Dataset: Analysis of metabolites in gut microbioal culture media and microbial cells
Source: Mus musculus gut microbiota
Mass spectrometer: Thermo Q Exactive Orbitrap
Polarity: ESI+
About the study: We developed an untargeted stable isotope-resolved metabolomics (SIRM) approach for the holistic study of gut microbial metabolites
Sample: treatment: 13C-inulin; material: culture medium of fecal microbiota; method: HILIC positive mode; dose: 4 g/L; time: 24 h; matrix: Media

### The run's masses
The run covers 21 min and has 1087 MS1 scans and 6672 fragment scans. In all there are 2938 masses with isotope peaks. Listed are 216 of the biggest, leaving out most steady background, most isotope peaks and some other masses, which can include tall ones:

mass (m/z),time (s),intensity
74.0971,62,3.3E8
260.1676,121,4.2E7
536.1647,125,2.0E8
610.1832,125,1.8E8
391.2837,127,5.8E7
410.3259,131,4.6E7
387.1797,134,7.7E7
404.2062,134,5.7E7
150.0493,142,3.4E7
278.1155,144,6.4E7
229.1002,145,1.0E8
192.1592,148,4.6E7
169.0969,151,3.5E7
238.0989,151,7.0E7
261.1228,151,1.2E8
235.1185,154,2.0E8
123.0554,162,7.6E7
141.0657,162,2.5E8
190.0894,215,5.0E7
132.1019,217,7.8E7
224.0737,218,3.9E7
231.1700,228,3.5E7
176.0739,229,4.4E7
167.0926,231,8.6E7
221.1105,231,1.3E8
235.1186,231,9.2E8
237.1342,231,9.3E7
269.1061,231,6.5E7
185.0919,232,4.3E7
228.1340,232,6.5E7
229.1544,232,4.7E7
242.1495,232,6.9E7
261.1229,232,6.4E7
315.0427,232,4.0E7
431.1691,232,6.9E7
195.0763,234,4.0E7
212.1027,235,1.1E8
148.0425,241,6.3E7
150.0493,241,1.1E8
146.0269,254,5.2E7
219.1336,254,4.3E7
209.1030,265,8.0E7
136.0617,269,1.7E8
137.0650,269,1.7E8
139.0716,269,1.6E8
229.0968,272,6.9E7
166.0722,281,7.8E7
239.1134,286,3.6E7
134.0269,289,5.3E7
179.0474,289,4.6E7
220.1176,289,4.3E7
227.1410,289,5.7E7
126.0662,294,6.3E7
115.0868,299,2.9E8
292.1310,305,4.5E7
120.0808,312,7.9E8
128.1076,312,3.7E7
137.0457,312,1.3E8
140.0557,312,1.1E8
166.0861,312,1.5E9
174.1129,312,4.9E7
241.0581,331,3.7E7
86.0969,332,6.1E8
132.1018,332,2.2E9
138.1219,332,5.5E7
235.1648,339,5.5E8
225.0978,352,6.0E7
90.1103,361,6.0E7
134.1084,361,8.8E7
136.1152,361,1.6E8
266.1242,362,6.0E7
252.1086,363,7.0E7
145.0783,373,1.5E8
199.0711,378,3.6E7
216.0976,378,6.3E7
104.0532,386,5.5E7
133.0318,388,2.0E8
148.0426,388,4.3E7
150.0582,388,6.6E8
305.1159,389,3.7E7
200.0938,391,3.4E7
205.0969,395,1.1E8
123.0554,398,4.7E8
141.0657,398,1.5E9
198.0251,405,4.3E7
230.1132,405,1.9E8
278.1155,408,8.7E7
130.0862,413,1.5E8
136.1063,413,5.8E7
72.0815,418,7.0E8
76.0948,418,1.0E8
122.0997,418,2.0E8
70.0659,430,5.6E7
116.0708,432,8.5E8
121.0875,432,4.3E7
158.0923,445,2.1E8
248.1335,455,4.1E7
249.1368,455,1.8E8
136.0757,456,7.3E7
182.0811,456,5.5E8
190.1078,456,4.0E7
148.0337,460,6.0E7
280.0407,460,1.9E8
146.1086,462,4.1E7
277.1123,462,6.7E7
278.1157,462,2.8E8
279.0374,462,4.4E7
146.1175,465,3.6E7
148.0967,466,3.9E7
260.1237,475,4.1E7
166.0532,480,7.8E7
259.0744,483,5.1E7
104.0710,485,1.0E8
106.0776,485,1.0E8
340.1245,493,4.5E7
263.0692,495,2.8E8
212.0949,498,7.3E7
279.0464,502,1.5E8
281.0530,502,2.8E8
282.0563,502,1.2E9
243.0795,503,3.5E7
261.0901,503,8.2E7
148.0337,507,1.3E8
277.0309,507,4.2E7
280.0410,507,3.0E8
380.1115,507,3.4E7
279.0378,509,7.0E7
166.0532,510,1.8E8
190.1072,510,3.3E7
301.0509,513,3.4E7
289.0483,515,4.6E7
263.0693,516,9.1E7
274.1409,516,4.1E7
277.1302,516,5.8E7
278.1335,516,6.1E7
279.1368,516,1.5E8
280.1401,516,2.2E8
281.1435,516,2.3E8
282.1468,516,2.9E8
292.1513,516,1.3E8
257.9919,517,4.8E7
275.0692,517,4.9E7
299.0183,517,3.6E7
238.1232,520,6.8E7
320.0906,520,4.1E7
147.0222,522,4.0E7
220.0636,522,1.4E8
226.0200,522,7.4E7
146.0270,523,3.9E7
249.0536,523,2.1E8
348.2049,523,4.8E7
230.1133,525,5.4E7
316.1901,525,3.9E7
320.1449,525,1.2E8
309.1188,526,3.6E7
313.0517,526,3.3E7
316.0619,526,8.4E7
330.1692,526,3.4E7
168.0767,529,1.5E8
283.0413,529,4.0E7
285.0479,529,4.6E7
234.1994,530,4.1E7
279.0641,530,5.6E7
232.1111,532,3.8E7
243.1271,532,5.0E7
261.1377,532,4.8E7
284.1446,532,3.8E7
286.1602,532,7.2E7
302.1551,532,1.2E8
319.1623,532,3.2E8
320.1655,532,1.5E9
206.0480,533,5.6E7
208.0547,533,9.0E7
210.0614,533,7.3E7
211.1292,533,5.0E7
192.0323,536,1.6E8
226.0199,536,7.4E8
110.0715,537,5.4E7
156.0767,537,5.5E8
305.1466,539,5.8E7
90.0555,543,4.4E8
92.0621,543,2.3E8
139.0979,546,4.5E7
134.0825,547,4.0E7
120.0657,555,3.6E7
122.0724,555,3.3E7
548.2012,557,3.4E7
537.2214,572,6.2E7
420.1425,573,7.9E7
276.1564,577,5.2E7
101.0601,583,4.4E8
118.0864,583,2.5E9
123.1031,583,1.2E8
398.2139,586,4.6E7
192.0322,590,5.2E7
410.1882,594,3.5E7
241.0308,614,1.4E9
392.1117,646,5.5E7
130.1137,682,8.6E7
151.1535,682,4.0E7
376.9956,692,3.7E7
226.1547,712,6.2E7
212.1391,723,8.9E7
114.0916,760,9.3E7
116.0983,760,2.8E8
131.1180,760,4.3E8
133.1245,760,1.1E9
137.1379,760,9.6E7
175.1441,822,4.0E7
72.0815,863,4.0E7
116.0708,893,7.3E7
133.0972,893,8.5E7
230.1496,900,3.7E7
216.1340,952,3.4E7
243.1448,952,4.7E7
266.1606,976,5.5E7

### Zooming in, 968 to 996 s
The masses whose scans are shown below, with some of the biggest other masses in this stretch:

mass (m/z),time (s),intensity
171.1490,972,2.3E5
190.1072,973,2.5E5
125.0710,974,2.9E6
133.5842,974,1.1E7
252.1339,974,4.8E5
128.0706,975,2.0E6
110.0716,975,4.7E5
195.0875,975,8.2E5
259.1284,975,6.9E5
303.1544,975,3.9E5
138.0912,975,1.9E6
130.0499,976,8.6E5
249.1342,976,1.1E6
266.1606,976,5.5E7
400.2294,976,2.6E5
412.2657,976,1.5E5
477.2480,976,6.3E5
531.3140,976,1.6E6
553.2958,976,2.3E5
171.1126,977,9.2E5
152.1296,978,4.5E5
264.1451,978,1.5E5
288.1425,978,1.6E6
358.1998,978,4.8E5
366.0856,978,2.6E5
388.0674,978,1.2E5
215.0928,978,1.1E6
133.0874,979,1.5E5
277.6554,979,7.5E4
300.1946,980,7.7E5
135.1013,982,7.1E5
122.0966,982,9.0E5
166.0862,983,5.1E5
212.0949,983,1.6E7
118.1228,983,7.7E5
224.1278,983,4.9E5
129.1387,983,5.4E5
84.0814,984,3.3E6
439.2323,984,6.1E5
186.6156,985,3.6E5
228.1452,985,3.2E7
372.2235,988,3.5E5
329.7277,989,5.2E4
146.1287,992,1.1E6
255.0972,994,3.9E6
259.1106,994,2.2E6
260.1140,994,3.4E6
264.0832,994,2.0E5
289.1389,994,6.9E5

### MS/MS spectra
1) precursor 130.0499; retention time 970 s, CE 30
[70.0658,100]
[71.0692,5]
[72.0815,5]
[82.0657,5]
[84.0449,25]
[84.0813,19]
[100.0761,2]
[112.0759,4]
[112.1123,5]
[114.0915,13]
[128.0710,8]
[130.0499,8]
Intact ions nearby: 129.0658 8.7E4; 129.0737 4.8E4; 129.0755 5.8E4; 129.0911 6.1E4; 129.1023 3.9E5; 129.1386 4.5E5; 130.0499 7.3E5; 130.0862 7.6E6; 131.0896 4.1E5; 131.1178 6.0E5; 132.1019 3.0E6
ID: The ion is C5H8NO3+. A better scan would help confirm this. The spectrum may be mixed.
Possible structures (probability): Pyroglutamic acid, O=C1CCC(C(=O)O)N1 as [M+H]+: 0.29 | 4-hydroxy-2,3-dihydro-1H-pyrrole-2-carboxylic acid, O=C(O)C1CC(O)=CN1 as [M+H]+: 0.07 | 3,4-dihydro-2H-1,4-oxazine-3-carboxylic acid, O=C(O)C1COC=CN1 as [M+H]+: 0.04 | glutamic acid, NC(CCC(=O)O)C(=O)O as [M+H-H2O]+: 0.04 | not listed: 0.56
Fragment ions: 84.0449: C4H6NO+ (loss of CH2O2) | 130.0499: precursor

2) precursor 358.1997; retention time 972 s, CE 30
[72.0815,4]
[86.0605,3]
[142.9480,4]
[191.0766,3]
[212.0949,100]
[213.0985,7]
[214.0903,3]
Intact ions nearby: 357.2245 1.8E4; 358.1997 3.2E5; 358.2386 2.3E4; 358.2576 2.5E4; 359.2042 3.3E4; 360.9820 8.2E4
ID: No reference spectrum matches. No confident formula.

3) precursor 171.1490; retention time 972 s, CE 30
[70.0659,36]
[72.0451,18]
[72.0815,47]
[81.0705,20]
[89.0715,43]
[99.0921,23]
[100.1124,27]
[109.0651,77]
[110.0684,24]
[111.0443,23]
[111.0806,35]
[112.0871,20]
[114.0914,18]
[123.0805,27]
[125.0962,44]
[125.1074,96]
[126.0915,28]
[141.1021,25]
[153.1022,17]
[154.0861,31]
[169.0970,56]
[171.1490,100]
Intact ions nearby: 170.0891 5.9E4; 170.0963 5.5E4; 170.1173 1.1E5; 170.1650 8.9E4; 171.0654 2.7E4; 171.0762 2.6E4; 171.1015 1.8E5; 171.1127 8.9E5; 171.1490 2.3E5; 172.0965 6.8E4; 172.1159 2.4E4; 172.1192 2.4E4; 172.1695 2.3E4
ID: Tentative composition C9H19N2O+. The spectrum may be mixed.
Fragment ions: 70.0659: C4H8N+ (loss of C5H11NO) | 72.0451: C3H6NO+ (loss of C6H13N) | 72.0815: C4H10N+ (loss of C5H9NO) | 81.0705: C6H9+ (loss of C3H10N2O) | 89.0715: C3H9N2O+ (loss of C6H10) | 99.0921: C5H11N2+ (loss of C4H8O) | 100.1124: C6H14N+ (loss of C3H5NO) | 111.0806: C7H11O+ (loss of C2H8N2) | 114.0914: C6H12NO+ (loss of C3H7N) | 125.0962: C8H13O+ (loss of CH6N2) | 125.1074: C7H13N2+ (loss of C2H6O) | 126.0915: C7H12NO+ (loss of C2H7N) | 141.1021: C7H13N2O+ (loss of C2H6) | 171.1490: precursor

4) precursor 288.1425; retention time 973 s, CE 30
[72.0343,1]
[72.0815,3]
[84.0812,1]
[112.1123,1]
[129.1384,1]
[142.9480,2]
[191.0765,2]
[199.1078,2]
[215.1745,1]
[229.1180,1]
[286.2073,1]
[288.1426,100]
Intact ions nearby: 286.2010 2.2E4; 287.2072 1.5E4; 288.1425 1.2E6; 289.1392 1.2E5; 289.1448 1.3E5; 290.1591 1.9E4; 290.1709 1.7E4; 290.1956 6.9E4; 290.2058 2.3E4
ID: Ion C12H19N5NaO2+, likely [M+Na]+ of C12H19N5O2; structure open. Likely class: Carboxylic acids and derivatives. Another ion of the same compound would help confirm this.
Fragment ions: 72.0815: C4H10N+ | 84.0812: C5H10N+ | 112.1123: C7H14N+ (loss of C5H5N4NaO2) | 129.1384: C7H17N2+ (loss of C5H2N3NaO2) | 199.1078: C10H14N3Na+• | 229.1180: C11H16N3NaO+• | 288.1426: precursor

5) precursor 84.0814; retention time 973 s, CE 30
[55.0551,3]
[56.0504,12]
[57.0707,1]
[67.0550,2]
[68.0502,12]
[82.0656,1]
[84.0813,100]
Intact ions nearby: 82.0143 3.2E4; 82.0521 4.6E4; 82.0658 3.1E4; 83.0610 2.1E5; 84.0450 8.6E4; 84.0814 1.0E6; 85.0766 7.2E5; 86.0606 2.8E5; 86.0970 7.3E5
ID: Appears at about the same time as scan 4, which has this ion among its fragments, so it may be a piece formed before the scan. Without that clue: Ion C5H10N+, likely [M+H]+ of C5H9N; structure open.
Possible structures for C5H9N [M+H]+ (probability): Pentanenitrile, CCCCC#N: 0.11 | 1-Piperideine, C1=NCCCC1: 0.10 | 2-methyl-1-azabicyclo[1.1.1]pentane, CC1C2CN1C2: 0.09 | 1,2,3,6-Tetrahydropyridine, C1=CCNCC1: 0.08 | 2-ethylcyclopropen-1-amine, CCC1=C(N)C1: 0.04 | not listed: 0.58
Fragment ions: 55.0551: C4H7+ (loss of CH3N) | 56.0504: C3H6N+ (loss of C2H4) | 57.0707: C4H9+ (loss of HCN) | 67.0550: C5H7+ (loss of NH3) | 68.0502: C4H6N+ (loss of CH4) | 84.0813: precursor

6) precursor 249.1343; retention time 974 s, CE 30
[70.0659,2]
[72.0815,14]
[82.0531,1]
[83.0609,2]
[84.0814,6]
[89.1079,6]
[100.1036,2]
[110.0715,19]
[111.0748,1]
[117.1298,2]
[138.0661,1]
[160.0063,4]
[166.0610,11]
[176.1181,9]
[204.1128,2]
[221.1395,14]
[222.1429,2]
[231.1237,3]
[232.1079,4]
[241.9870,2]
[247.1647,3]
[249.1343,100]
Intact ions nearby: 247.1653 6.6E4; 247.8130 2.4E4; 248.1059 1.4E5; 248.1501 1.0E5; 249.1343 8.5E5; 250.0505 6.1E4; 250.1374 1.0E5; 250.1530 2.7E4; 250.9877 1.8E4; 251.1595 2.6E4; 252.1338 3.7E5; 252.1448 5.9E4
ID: The ion is C12H17N4O2+.
Fragment ions: 70.0659: C4H8N+ (loss of C8H9N3O2) | 72.0815: C4H10N+ (loss of C8H7N3O2) | 83.0609: C4H7N2+ (loss of C8H10N2O2) | 84.0814: C5H10N+ (loss of C7H7N3O2) | 89.1079: C4H13N2+ (loss of C8H4N2O2) | 110.0715: C5H8N3+ (loss of C7H9NO2) | 138.0661: C6H8N3O+ (loss of C6H9NO) | 166.0610: C7H8N3O2+ (loss of C5H9N) | 176.1181: C10H14N3+ (loss of C2H3NO2) | 204.1128: C11H14N3O+ (loss of CH3NO) | 231.1237: C12H15N4O+ (loss of H2O) | 232.1079: C12H14N3O2+ (loss of NH3) | 249.1343: precursor

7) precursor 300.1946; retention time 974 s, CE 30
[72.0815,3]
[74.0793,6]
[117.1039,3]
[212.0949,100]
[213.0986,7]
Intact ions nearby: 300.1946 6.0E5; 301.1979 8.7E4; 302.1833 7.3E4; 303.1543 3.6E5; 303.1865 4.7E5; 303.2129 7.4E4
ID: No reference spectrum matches. No confident formula.

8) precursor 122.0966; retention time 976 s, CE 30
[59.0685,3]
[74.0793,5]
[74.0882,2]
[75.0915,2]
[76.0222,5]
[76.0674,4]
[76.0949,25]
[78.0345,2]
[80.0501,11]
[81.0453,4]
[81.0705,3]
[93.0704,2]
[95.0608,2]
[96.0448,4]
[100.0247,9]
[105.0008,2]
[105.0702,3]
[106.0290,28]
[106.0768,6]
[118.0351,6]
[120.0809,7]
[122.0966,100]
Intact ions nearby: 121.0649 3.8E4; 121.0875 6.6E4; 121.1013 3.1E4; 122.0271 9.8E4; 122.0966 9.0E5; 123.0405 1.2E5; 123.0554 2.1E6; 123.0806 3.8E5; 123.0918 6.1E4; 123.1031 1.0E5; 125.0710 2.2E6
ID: Tentative composition C8H12N+. Another ion of the same compound would help confirm this.

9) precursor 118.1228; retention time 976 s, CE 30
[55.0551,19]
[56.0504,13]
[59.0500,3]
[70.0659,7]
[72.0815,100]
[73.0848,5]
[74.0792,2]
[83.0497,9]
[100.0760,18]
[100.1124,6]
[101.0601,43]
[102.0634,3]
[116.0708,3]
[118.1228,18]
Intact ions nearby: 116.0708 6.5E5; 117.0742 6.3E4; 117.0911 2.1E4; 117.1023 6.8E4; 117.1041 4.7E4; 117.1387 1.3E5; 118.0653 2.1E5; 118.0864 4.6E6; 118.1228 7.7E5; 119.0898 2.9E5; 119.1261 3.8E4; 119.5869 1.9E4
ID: Ion C6H16NO+, likely [M+H]+ of C6H15NO; structure open. Likely class: Organonitrogen compounds.
Possible structures for C6H15NO [M+H]+ (probability): N,N-Diethylethanolamine, CCN(CC)CCO: 0.30 | not listed: 0.70
Fragment ions: 55.0551: C4H7+ | 56.0504: C3H6N+ | 70.0659: C4H8N+ | 72.0815: C4H10N+ (loss of C2H6O) | 100.1124: C6H14N+ (loss of H2O) | 118.1228: precursor

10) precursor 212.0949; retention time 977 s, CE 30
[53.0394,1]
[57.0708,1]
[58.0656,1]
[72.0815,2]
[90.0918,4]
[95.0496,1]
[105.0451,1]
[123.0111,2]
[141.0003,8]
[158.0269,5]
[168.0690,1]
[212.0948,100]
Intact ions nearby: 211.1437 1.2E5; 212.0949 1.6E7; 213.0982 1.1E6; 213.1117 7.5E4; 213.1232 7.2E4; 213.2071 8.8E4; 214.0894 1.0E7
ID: Tentative composition C7H18NO4S+.

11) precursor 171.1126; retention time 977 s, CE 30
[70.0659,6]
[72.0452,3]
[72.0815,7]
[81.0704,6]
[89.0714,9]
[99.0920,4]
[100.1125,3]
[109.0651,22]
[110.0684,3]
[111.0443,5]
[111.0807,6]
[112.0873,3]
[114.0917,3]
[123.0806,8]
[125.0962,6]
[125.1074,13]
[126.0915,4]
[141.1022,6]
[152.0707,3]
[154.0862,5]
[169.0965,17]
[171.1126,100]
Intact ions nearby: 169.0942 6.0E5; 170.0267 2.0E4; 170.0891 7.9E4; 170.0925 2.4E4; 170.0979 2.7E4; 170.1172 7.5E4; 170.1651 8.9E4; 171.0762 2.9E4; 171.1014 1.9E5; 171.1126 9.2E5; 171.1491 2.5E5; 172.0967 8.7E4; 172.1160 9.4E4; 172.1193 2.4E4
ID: Ion C8H15N2O2+, likely [M+H]+ of C8H14N2O2; structure open.
Possible structures for C8H14N2O2 [M+H]+ (probability): 2-methyl-5-propan-2-yl-2,5-dihydropyrazine-3,6-diol, CC1N=C(O)C(C(C)C)N=C1O: 0.16 | 1,5-diazecane-2,6-dione, O=C1CCCCNC(=O)CCN1: 0.03 | not listed: 0.81
Fragment ions: 70.0659: C4H8N+ (loss of C4H7NO2) | 72.0452: C3H6NO+ (loss of C5H9NO) | 72.0815: C4H10N+ (loss of C4H5NO2) | 81.0704: C6H9+ (loss of C2H6N2O2) | 89.0714: C3H9N2O+ (loss of C5H6O) | 99.0920: C5H11N2+ (loss of C3H4O2) | 100.1125: C6H14N+ (loss of C2HNO2) | 109.0651: C7H9O+ (loss of CH6N2O) | 111.0443: C6H7O2+ (loss of C2H8N2) | 111.0807: C7H11O+ (loss of CH4N2O) | 114.0917: C6H12NO+ (loss of C2H3NO) | 125.1074: C7H13N2+ (loss of CH2O2) | 126.0915: C7H12NO+ (loss of CH3NO) | 141.1022: C7H13N2O+ (loss of CH2O) | 154.0862: C8H12NO2+ (loss of NH3) | 171.1126: precursor

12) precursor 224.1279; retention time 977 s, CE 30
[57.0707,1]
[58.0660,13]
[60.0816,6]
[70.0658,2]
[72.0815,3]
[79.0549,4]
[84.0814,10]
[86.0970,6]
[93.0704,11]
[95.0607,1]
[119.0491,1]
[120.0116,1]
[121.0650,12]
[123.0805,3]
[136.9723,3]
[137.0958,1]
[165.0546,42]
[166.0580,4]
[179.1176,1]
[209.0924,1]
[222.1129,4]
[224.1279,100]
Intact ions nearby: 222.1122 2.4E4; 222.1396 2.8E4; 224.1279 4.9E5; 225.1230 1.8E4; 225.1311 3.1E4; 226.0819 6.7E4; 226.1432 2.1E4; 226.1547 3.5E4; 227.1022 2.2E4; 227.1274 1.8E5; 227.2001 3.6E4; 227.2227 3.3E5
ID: The ion is C12H18NO3+.
Fragment ions: 58.0660: C3H8N+ (loss of C9H10O3) | 60.0816: C3H10N+ (loss of C9H8O3) | 70.0658: C4H8N+ (loss of C8H10O3) | 72.0815: C4H10N+ (loss of C8H8O3) | 79.0549: C6H7+ (loss of C6H11NO3) | 84.0814: C5H10N+ (loss of C7H8O3) | 86.0970: C5H12N+ (loss of C7H6O3) | 93.0704: C7H9+ (loss of C5H9NO3) | 121.0650: C8H9O+ (loss of C4H9NO2) | 123.0805: C8H11O+ (loss of C4H7NO2) | 165.0546: C9H9O3+ (loss of C3H9N)

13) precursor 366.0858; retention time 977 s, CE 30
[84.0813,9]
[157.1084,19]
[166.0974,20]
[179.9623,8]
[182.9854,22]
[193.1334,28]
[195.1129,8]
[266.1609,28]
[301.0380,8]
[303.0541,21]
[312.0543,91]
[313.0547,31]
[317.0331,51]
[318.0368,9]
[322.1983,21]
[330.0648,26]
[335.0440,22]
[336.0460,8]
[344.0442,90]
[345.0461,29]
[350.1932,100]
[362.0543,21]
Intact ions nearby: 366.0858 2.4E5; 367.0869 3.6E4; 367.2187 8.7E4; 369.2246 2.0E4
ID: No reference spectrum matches. No confident formula. Mass differences fit CH5N to 335.0440, 2 H2O to 330.0648, 3 H2O to 312.0543. Low-mass fragments fit 166.0974 C8H12N3O+, 157.1084 C6H13N4O+, 84.0813 C5H10N+.

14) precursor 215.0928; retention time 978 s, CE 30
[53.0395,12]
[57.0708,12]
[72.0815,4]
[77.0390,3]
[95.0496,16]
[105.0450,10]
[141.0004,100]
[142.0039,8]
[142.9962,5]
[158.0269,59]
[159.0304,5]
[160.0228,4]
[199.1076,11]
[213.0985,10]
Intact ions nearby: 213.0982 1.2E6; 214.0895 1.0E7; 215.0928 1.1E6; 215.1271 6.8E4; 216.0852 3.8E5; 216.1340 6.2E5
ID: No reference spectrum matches. No confident formula. Mass differences fit C6H10O5 to 53.0395. Low-mass fragments fit 105.0450 C6H5N2+, 95.0496 C6H7O+, 57.0708 C4H9+, 53.0395 C4H5+.

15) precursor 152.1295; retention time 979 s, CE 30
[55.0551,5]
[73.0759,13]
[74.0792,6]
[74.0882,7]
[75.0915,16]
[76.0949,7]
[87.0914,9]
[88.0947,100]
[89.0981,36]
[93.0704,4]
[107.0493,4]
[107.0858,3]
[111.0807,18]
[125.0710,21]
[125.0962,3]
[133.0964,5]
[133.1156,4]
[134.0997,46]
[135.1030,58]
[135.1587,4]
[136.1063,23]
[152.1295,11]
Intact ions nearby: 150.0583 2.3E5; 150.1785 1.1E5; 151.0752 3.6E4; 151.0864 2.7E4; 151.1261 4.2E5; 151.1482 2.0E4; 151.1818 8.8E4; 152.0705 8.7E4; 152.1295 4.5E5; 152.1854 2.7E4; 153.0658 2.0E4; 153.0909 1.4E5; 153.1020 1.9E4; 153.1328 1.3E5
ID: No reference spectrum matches. No confident formula. Mass differences fit NH3 to 135.1030. Low-mass fragments fit 87.0914 C4H11N2+, 75.0915 C3H11N2+, 73.0759 C3H9N2+.

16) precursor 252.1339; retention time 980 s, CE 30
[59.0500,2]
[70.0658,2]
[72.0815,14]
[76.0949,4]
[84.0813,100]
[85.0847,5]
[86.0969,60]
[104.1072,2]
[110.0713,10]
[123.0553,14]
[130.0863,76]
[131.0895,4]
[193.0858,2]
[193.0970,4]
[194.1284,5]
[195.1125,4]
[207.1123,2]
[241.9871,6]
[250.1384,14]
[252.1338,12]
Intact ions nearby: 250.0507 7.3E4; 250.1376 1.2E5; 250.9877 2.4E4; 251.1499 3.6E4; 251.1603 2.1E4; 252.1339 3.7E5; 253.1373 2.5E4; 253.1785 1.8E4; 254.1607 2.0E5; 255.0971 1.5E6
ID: Tentative composition C12H18N3O3+. This spectrum alone may not be enough to confirm it.
Fragment ions: 72.0815: C4H10N+ (loss of C8H8N2O3) | 84.0813: C5H10N+ (loss of C7H8N2O3) | 86.0969: C5H12N+ (loss of C7H6N2O3) | 110.0713: C5H8N3+ (loss of C7H10O3) | 123.0553: C6H7N2O+ (loss of C6H11NO2) | 130.0863: C6H12NO2+ (loss of C6H6N2O) | 193.0970: C10H13N2O2+ (loss of C2H5NO) | 194.1284: C10H16N3O+ (loss of C2H2O2) | 195.1125: C10H15N2O2+ (loss of C2H3NO) | 252.1338: precursor

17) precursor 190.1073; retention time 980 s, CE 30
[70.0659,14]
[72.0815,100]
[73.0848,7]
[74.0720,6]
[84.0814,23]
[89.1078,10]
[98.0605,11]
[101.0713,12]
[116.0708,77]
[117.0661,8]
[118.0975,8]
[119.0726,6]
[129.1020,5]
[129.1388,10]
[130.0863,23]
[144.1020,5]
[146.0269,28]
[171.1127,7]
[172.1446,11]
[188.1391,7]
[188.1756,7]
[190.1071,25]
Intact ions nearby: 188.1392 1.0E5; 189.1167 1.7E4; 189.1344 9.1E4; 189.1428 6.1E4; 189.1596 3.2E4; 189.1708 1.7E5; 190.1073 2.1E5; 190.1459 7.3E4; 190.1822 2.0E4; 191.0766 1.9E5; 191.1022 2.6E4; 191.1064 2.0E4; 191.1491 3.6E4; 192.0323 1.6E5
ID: The ion is C8H16NO4+. Likely class: Carboxylic acids and derivatives.
Fragment ions: 70.0659: C4H8N+ (loss of C4H8O4) | 72.0815: C4H10N+ (loss of C4H6O4) | 84.0814: C5H10N+ (loss of C3H6O4) | 98.0605: C5H8NO+ (loss of C3H8O3) | 116.0708: C5H10NO2+ (loss of C3H6O2) | 130.0863: C6H12NO2+ (loss of C2H4O2) | 144.1020: C7H14NO2+ (loss of CH2O2) | 190.1071: precursor

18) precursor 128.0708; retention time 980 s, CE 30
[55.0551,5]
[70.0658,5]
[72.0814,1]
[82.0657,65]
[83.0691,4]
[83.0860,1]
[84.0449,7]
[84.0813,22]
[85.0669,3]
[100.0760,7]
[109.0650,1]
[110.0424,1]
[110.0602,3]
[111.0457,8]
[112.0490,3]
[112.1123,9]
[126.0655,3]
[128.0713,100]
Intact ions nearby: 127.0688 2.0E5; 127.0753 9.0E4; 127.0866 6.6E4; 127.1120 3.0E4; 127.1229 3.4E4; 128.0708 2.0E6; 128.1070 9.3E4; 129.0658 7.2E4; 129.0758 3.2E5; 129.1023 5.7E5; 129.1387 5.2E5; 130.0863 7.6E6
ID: The ion is C6H10NO2+.
Fragment ions: 55.0551: C4H7+ (loss of C2H3NO2) | 70.0658: C4H8N+ (loss of C2H2O2) | 82.0657: C5H8N+ (loss of CH2O2) | 84.0449: C4H6NO+ (loss of C2H4O) | 84.0813: C5H10N+ (loss of CO2) | 100.0760: C5H10NO+ (loss of CO) | 110.0602: C6H8NO+ (loss of H2O)

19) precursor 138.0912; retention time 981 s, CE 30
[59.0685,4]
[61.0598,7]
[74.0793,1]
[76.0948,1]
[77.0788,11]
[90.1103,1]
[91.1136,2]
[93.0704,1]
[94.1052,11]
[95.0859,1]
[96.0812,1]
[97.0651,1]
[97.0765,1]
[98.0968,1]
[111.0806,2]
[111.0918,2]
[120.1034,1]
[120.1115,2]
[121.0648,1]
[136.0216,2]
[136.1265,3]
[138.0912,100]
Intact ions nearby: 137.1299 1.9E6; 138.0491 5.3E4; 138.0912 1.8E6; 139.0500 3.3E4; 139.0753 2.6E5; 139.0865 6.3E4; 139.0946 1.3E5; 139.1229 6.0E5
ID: Tentative composition C8H12NO+.

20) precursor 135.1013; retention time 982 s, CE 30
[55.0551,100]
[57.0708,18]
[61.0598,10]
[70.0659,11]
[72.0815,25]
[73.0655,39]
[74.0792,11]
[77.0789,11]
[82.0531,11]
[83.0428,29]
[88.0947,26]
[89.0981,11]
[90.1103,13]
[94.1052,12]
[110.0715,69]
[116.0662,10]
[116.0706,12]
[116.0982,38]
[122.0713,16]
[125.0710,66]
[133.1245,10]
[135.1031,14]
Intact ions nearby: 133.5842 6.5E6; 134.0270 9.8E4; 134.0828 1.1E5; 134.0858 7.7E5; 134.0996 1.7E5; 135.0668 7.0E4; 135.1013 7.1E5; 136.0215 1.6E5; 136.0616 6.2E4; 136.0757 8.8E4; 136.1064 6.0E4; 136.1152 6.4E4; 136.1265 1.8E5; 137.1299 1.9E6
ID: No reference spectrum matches. No confident formula. Low-mass fragments fit 73.0655 C4H9O+, 72.0815 C4H10N+, 70.0659 C4H8N+, 57.0708 C4H9+.

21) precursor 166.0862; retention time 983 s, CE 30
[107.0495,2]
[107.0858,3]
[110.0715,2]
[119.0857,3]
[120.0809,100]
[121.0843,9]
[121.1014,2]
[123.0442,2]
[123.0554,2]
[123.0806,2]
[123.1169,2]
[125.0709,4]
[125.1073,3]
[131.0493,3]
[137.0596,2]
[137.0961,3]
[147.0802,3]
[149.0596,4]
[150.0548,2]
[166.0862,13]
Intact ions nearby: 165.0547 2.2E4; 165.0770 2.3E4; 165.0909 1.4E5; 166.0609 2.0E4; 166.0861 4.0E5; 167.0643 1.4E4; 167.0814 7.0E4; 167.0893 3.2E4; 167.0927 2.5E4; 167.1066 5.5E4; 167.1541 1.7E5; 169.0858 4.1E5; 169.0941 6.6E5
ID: Likely Phenylalanine, NC(Cc1ccccc1)C(=O)O (C9H11NO2, [M+H]+). Likely class: Carboxylic acids and derivatives.
Possible structures for C9H11NO2 [M+H]+ (probability): Phenylalanine, NC(Cc1ccccc1)C(=O)O: 0.90 | not listed: 0.10
Fragment ions: 120.0809: C8H10N+ phenylalanine immonium | 166.0862: precursor

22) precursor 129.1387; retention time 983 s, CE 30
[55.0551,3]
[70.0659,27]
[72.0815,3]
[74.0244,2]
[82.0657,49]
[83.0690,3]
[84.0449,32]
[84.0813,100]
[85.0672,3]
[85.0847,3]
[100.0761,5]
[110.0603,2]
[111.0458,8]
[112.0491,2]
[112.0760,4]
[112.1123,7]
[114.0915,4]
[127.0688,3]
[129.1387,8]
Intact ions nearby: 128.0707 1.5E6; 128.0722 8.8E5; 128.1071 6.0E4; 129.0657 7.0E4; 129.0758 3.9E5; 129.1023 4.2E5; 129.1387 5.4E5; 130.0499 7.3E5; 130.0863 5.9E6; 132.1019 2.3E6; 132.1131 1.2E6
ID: The ion is C7H17N2+. May be an in-source fragment.
Fragment ions: 70.0659: C4H8N+ (loss of C3H9N) | 84.0813: C5H10N+ (loss of C2H7N) | 112.1123: C7H14N+ (loss of NH3) | 129.1387: precursor

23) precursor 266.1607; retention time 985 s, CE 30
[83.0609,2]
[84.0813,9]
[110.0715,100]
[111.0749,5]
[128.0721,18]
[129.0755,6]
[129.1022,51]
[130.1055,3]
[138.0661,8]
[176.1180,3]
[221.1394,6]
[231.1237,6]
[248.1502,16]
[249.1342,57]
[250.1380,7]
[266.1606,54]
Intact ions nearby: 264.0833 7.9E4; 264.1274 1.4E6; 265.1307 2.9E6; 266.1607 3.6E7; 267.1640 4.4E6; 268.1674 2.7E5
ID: This mass peaks at the same time as that of scan 4, and together they fit one molecule, C12H19N5O2, as [M+Na]+ there and [M+H]+ here. So this ion is probably C12H20N5O2+.
Possible structures for C12H19N5O2 [M+H]+ (probability): NCCCCC1NC(=O)C(Cc2cnc[nH]2)NC1=O (in silico): 0.15 | not listed: 0.85
Fragment ions: 84.0813: C5H10N+ (loss of C7H10N4O2) | 110.0715: C5H8N3+ (loss of C7H12N2O2) | 129.1022: C6H13N2O+ (loss of C6H7N3O) | 138.0661: C6H8N3O+ (loss of C6H12N2O) | 231.1237: C12H15N4O+ (loss of H2O + NH3) | 248.1502: C12H18N5O+ (loss of H2O) | 249.1342: C12H17N4O2+ (loss of NH3) | 266.1606: precursor

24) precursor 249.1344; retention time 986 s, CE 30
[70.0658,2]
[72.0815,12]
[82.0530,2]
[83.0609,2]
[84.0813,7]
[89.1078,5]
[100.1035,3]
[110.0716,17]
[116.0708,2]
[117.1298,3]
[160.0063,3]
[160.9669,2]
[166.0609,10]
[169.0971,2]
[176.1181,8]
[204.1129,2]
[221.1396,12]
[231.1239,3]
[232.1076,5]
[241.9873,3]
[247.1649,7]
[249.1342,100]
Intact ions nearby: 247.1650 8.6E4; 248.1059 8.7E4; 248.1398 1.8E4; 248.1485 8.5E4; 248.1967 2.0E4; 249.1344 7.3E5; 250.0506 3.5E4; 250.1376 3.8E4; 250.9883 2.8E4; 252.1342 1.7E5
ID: Ion C12H17N4O2+, likely [M+H]+ of C12H16N4O2; structure open.
Possible structures for C12H16N4O2 [M+H]+ (probability): Histidylproline diketopiperazine, O=C1NC(Cc2cnc[nH]2)C(=O)N2CCCCC12: 0.47 | not listed: 0.53
Fragment ions: 70.0658: C4H8N+ (loss of C8H9N3O2) | 72.0815: C4H10N+ (loss of C8H7N3O2) | 83.0609: C4H7N2+ (loss of C8H10N2O2) | 84.0813: C5H10N+ (loss of C7H7N3O2) | 89.1078: C4H13N2+ (loss of C8H4N2O2) | 110.0716: C5H8N3+ (loss of C7H9NO2) | 116.0708: C5H10NO2+ (loss of C7H7N3) | 166.0609: C7H8N3O2+ (loss of C5H9N) | 169.0971: C8H13N2O2+ (loss of C4H4N2) | 176.1181: C10H14N3+ (loss of C2H3NO2) | 204.1129: C11H14N3O+ (loss of CH3NO) | 231.1239: C12H15N4O+ (loss of H2O) | 232.1076: C12H14N3O2+ (loss of NH3) | 249.1342: precursor

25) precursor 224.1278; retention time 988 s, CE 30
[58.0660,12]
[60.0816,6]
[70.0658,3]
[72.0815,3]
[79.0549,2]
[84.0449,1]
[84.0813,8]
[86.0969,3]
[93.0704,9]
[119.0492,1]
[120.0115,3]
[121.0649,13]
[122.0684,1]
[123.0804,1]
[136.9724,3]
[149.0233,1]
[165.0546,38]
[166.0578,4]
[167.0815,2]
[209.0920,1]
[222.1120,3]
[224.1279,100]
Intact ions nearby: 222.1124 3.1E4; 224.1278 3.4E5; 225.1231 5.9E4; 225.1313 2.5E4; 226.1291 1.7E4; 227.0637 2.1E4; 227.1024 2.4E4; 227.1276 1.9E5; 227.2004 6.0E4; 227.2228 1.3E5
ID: The ion is C12H18NO3+.
Fragment ions: 58.0660: C3H8N+ (loss of C9H10O3) | 60.0816: C3H10N+ (loss of C9H8O3) | 70.0658: C4H8N+ (loss of C8H10O3) | 72.0815: C4H10N+ (loss of C8H8O3) | 79.0549: C6H7+ (loss of C6H11NO3) | 84.0813: C5H10N+ (loss of C7H8O3) | 86.0969: C5H12N+ (loss of C7H6O3) | 93.0704: C7H9+ (loss of C5H9NO3) | 121.0649: C8H9O+ (loss of C4H9NO2) | 165.0546: C9H9O3+ (loss of C3H9N) | 224.1279: precursor

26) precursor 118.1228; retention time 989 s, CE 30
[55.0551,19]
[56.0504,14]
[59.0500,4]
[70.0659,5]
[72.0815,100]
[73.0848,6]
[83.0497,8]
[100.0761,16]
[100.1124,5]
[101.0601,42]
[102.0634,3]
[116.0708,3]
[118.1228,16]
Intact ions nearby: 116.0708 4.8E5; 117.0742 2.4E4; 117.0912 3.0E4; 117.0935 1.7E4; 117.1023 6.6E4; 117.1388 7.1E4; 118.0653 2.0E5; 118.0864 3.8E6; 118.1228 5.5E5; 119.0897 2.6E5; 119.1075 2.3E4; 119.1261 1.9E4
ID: Ion C6H16NO+, likely [M+H]+ of C6H15NO; structure open. Likely class: Organonitrogen compounds.
Possible structures for C6H15NO [M+H]+ (probability): N,N-Diethylethanolamine, CCN(CC)CCO: 0.30 | not listed: 0.70
Fragment ions: 55.0551: C4H7+ | 56.0504: C3H6N+ | 70.0659: C4H8N+ | 72.0815: C4H10N+ (loss of C2H6O) | 100.1124: C6H14N+ (loss of H2O) | 118.1228: precursor

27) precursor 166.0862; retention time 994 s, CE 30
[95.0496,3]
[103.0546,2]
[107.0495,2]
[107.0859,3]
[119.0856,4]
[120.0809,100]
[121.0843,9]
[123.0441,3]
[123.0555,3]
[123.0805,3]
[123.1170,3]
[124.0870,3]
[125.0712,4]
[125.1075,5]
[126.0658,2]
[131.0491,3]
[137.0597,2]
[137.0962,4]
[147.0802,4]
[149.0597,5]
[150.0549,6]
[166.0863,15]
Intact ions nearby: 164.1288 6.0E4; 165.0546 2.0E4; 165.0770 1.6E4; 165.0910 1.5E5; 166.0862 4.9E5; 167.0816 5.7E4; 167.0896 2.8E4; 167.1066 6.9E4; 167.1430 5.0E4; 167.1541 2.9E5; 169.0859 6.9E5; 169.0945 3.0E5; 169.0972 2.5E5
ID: Phenylalanine, NC(Cc1ccccc1)C(=O)O; C9H11NO2, [M+H]+. No standard was run. Likely class: Carboxylic acids and derivatives.
Possible structures for C9H11NO2 [M+H]+ (probability): Phenylalanine, NC(Cc1ccccc1)C(=O)O: 0.90 | not listed: 0.10
Fragment ions: 120.0809: C8H10N+ phenylalanine immonium | 149.0597: C9H9O2+ (loss of NH3) | 150.0549: C8H8NO2+ (loss of CH4) | 166.0863: precursor

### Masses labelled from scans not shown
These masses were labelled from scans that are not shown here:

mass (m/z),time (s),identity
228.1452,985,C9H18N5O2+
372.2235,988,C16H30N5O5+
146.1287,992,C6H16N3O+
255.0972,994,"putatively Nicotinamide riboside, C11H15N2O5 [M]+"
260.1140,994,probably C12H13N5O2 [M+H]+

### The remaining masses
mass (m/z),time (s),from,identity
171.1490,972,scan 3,tentatively C9H19N2O+ (the spectrum may be mixed)
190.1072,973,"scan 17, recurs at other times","C8H16NO4+ (perhaps background, or a peak's tail)"
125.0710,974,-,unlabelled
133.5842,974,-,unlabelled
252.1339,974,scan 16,tentatively C12H18N3O3+
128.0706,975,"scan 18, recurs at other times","C6H10NO2+ (perhaps background, or a peak's tail)"
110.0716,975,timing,probably an in-source fragment of the molecule that gives 266.1606 (C12H19N5O2)
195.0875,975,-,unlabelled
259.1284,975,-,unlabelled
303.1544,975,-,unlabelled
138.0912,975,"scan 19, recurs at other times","tentatively C8H12NO+ (perhaps background, or a peak's tail)"
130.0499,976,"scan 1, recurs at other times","probably C5H8NO3+ (the spectrum may be mixed) (perhaps background, or a peak's tail)"
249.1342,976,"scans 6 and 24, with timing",probably [M+H-NH3]+ of the molecule that gives 266.1606 (C12H19N5O2)
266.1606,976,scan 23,probably C12H19N5O2 [M+H]+
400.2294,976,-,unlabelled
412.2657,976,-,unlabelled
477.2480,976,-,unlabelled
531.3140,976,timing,probably [2M+H]+ of the molecule that gives 266.1606 (C12H19N5O2)
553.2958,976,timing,probably [2M+Na]+ of the molecule that gives 266.1606 (C12H19N5O2)
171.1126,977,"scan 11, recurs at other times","probably C8H14N2O2 [M+H]+ (perhaps background, or a peak's tail)"
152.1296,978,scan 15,unlabelled
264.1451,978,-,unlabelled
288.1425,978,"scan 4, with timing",probably [M+Na]+ of the molecule that gives 266.1606 (C12H19N5O2)
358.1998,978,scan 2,unlabelled
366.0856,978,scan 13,unlabelled
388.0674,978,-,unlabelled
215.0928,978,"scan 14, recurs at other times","unlabelled (perhaps background, or a peak's tail)"
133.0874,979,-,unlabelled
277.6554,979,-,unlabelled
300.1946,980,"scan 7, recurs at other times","unlabelled (perhaps background, or a peak's tail)"
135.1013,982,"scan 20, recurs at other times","unlabelled (perhaps background, or a peak's tail)"
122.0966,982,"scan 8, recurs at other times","tentatively C8H12N+ (perhaps background, or a peak's tail)"
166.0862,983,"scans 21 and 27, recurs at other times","likely Phenylalanine, C9H11NO2 [M+H]+ (perhaps background, or a peak's tail)"
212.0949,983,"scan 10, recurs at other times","tentatively C7H18NO4S+ (perhaps background, or a peak's tail)"
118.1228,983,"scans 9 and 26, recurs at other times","probably C6H15NO [M+H]+ (perhaps background, or a peak's tail)"
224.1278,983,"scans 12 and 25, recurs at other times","C12H18NO3+ (perhaps background, or a peak's tail)"
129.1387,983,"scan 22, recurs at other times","C7H17N2+ (perhaps background, or a peak's tail)"
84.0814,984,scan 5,probably C5H9N [M+H]+
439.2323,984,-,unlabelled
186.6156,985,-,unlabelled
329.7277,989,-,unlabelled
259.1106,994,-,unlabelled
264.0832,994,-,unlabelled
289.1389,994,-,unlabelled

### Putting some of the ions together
- At 976 s, 6 masses probably come from one molecule, C12H19N5O2: 266.1606 [M+H]+, 288.1425 [M+Na]+, 531.3140 [2M+H]+, 553.2958 [2M+Na]+, 249.1342 [M+H-NH3]+ and 110.0716 fragment.